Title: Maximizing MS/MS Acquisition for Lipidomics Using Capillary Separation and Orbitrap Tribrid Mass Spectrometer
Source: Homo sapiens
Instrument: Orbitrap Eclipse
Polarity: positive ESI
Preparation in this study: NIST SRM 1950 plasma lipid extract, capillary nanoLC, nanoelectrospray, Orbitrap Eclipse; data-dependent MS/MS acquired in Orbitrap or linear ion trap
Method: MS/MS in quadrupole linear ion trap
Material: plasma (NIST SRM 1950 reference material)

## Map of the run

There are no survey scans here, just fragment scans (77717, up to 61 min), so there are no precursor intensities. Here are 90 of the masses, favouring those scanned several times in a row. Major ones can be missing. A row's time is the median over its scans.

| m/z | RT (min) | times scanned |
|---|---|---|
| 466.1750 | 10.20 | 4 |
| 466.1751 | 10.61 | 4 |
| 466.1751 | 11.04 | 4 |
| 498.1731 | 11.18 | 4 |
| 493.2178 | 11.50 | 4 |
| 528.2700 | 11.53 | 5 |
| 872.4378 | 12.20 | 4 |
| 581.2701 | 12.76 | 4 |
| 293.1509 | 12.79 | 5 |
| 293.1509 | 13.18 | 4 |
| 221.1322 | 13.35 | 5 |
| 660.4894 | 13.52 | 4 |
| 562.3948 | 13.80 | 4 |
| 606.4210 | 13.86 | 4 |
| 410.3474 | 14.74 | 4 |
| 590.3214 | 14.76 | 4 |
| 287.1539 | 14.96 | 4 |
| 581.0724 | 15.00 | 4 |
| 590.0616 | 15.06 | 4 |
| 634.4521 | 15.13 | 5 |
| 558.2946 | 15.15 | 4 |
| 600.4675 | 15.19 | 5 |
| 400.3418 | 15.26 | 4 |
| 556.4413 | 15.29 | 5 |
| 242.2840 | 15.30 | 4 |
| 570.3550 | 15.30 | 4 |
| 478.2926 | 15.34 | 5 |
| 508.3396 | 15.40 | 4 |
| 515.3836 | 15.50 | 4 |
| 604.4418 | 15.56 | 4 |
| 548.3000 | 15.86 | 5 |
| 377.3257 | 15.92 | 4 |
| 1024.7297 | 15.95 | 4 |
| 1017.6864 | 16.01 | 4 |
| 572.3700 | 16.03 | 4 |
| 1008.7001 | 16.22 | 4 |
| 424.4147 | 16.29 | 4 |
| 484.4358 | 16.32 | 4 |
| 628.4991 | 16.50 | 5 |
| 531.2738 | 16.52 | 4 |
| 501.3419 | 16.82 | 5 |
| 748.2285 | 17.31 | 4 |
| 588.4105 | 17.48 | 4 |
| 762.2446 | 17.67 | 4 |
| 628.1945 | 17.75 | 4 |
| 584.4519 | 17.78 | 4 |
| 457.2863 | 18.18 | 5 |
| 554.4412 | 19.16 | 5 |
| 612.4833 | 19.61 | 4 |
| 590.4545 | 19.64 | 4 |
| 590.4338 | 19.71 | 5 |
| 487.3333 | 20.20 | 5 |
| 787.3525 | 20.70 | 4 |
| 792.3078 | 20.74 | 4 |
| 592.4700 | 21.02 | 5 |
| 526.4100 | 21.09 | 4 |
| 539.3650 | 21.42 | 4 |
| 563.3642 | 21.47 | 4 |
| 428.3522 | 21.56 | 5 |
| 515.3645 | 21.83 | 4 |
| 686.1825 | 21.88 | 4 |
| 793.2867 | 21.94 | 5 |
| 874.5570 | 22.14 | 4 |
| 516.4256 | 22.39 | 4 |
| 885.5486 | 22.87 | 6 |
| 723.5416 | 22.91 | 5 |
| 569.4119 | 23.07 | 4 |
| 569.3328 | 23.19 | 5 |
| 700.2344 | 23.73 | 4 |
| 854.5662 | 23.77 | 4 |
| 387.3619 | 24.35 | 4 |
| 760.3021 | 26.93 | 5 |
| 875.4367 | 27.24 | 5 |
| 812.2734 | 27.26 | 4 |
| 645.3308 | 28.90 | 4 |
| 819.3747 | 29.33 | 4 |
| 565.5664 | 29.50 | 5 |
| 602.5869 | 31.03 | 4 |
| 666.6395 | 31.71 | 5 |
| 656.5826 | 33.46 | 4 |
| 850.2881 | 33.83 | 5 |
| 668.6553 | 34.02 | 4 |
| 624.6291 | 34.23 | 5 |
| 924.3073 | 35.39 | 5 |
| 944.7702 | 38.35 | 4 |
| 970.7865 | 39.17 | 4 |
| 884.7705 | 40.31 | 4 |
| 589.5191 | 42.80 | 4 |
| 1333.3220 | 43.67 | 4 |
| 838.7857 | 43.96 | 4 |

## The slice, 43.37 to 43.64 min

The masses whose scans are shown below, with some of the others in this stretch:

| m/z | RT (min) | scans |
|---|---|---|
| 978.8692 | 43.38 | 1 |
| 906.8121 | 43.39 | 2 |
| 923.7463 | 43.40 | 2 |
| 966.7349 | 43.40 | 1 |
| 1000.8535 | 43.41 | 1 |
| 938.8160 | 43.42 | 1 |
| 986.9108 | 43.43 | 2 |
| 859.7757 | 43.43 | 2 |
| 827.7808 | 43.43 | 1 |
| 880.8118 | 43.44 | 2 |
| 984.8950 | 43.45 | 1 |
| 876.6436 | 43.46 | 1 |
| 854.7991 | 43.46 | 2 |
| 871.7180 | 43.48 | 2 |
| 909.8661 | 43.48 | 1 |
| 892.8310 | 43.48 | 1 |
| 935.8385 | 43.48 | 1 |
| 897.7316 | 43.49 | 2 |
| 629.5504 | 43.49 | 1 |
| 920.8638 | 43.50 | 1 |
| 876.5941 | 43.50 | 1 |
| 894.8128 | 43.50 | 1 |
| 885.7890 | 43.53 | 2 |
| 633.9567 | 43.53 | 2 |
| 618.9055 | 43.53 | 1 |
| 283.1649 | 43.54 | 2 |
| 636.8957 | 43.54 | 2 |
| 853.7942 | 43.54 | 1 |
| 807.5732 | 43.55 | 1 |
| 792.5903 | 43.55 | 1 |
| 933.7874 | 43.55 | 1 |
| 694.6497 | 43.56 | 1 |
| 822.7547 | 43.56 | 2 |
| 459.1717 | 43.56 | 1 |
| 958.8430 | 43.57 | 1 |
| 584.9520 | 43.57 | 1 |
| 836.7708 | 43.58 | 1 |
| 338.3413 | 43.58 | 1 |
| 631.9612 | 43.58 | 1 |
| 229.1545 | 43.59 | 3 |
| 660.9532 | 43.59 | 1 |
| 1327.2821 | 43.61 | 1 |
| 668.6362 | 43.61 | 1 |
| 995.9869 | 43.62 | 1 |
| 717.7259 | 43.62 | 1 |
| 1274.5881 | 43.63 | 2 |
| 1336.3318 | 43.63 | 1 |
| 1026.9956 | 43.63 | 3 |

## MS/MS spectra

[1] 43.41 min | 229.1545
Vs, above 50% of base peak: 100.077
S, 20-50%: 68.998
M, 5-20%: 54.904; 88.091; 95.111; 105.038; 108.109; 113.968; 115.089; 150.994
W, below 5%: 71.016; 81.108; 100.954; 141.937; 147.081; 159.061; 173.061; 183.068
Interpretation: Tentative composition C11H21N2O3+. A better scan would help confirm this.

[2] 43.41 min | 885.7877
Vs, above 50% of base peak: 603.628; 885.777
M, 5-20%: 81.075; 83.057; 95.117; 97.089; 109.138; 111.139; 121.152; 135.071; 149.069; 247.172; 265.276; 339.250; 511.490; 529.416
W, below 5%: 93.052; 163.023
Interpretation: Tentatively the lipid HexCer 46:1;O2 (C52H101NO8, [M+NH4]+). A better scan would help confirm this.

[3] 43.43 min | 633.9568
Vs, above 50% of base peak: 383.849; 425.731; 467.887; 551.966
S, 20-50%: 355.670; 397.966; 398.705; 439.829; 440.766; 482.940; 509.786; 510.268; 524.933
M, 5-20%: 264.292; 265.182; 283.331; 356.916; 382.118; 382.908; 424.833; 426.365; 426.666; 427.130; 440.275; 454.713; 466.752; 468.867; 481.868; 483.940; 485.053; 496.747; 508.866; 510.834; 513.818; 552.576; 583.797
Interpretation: Likely inorganic or metal-containing ion.

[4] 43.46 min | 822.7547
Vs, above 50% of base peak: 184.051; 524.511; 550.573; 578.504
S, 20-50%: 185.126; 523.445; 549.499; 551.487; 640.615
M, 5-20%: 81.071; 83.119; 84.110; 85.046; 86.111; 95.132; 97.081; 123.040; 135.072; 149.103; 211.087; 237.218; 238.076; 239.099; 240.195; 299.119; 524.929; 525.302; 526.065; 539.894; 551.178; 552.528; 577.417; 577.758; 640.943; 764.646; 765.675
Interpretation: Tentative composition C51H100NO6+. Some main peaks are unassigned, so the spectrum may be mixed.

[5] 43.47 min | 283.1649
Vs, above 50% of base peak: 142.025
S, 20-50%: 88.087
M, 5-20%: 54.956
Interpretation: Tentative composition C14H23N2O4+. A better scan would help confirm this.
Assigned peaks:
  142.025 = C6H6O4+•
Possible structures for C7H11NO2 [2M+H]+ (probability):
  1-morpholin-4-ylprop-2-en-1-one, C=CC(=O)N1CCOCC1: 24%
  other: 76%

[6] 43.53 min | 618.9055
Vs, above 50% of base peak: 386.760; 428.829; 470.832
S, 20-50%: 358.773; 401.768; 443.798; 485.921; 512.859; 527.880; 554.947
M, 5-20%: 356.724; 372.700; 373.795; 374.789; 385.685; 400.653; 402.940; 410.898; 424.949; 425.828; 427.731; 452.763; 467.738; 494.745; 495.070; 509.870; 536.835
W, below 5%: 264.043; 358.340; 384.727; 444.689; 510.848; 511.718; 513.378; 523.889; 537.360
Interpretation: Likely inorganic or metal-containing ion.

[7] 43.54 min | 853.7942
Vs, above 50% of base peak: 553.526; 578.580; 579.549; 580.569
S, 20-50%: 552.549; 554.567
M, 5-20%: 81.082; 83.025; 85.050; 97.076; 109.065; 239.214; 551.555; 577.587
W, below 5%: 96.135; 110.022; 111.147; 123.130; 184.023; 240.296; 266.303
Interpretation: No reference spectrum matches. No confident formula.

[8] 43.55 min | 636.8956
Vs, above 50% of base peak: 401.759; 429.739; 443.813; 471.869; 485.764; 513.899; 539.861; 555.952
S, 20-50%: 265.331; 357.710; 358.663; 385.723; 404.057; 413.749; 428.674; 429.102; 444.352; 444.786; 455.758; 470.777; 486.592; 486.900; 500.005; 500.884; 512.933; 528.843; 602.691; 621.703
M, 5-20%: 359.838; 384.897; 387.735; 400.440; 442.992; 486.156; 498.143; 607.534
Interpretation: Likely inorganic or metal-containing ion.

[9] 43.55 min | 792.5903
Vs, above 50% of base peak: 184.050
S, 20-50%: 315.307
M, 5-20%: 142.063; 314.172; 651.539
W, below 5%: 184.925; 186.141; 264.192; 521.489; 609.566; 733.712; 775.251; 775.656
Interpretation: Tentative composition C46H83NO7P+.

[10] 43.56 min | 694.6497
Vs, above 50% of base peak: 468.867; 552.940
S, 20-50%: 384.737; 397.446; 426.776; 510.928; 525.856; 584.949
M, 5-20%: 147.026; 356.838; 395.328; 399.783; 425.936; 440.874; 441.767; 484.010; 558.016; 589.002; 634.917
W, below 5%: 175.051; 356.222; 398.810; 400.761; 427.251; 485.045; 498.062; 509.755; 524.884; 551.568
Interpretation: Tentative composition C47H84NO2+. Some main peaks are unassigned, so the spectrum may be mixed.

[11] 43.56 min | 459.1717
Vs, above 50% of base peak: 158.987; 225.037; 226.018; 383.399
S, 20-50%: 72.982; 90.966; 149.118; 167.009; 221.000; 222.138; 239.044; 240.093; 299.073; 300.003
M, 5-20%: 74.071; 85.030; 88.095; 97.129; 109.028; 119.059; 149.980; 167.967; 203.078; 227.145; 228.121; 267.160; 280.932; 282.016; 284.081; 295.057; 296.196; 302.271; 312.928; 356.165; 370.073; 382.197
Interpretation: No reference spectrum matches. No confident formula.

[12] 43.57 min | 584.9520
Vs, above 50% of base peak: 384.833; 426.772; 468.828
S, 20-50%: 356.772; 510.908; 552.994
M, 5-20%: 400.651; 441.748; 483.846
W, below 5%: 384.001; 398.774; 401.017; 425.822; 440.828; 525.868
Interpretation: Likely inorganic or metal-containing ion.

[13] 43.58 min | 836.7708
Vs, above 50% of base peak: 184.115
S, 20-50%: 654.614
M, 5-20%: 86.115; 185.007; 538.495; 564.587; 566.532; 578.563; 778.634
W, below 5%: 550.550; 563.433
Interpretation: Tentative composition C52H102NO6+. Some main peaks are unassigned, so the spectrum may be mixed.

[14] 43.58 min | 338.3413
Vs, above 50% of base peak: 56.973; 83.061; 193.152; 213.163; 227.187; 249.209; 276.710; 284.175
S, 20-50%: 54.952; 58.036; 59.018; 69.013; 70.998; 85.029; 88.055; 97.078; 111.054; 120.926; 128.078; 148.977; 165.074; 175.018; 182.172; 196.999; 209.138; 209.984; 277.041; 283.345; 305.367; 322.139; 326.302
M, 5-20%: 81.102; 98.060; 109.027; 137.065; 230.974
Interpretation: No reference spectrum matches. No confident formula.

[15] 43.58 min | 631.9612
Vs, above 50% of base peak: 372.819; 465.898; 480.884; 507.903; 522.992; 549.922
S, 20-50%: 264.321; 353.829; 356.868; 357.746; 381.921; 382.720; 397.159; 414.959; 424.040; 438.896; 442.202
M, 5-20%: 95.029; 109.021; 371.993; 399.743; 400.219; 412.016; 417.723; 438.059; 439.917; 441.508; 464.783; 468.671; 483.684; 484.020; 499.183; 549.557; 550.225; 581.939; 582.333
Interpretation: Likely inorganic or metal-containing ion.

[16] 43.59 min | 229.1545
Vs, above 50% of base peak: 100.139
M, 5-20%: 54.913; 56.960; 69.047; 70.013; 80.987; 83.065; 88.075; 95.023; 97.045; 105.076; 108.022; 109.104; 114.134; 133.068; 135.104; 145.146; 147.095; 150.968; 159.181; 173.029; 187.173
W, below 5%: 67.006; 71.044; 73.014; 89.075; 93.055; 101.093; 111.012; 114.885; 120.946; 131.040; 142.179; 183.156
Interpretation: Tentative composition C11H21N2O3+. A better scan would help confirm this.

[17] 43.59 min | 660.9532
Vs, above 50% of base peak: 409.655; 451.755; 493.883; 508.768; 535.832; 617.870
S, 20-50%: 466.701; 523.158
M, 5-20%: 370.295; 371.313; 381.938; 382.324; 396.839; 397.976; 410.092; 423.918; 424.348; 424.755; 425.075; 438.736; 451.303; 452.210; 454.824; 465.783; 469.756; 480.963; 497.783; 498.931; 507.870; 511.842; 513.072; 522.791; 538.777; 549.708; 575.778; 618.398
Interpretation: Likely inorganic or metal-containing ion.

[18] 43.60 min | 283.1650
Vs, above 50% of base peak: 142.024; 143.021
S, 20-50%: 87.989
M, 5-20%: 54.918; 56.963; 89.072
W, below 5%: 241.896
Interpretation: Tentative composition C14H23N2O4+. A better scan would help confirm this.

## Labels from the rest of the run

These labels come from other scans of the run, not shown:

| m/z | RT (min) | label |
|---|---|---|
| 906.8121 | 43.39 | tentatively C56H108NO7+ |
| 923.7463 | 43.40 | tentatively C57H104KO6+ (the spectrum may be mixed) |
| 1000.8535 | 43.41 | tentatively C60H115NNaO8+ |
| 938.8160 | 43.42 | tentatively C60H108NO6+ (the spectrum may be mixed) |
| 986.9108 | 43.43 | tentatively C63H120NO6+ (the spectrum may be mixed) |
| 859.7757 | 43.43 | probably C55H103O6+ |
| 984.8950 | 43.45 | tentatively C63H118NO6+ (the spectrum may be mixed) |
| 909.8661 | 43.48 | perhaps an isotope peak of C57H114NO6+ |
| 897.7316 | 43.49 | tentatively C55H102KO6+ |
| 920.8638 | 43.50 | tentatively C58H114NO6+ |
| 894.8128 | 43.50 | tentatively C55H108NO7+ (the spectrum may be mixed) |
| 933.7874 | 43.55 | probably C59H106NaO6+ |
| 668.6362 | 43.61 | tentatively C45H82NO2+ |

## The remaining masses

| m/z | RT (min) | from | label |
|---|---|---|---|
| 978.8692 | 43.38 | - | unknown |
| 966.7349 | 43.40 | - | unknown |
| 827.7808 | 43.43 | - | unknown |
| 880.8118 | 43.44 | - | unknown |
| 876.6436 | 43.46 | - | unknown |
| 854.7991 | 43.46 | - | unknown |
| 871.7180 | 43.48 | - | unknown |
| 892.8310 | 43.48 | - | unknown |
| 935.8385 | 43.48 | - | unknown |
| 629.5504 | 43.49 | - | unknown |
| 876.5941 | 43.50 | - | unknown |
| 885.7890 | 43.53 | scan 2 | tentatively HexCer 46:1;O2, C52H101NO8 [M+NH4]+ |
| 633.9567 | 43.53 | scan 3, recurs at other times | probably an inorganic or metal-containing ion (perhaps background, or a peak's tail) |
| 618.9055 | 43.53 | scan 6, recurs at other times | probably an inorganic or metal-containing ion (perhaps background, or a peak's tail) |
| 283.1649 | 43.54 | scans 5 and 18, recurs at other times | tentatively C14H23N2O4+ (perhaps background, or a peak's tail) |
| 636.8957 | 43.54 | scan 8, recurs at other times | probably an inorganic or metal-containing ion (perhaps background, or a peak's tail) |
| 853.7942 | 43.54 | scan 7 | unknown |
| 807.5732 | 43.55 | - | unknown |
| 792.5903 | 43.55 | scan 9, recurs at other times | tentatively C46H83NO7P+ (perhaps background, or a peak's tail) |
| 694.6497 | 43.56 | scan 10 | tentatively C47H84NO2+ (the spectrum may be mixed) |
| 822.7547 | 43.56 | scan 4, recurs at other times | tentatively C51H100NO6+ (the spectrum may be mixed) (perhaps background, or a peak's tail) |
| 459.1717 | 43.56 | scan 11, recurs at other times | unknown (perhaps background, or a peak's tail) |
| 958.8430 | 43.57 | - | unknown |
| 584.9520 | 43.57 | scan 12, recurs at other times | probably an inorganic or metal-containing ion (perhaps background, or a peak's tail) |
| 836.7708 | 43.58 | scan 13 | tentatively C52H102NO6+ (the spectrum may be mixed) |
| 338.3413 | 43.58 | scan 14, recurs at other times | unknown (perhaps background, or a peak's tail) |
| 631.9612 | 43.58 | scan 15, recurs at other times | probably an inorganic or metal-containing ion (perhaps background, or a peak's tail) |
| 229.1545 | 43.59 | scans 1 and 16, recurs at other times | tentatively C11H21N2O3+ (perhaps background, or a peak's tail) |
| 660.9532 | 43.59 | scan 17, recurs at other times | probably an inorganic or metal-containing ion (perhaps background, or a peak's tail) |
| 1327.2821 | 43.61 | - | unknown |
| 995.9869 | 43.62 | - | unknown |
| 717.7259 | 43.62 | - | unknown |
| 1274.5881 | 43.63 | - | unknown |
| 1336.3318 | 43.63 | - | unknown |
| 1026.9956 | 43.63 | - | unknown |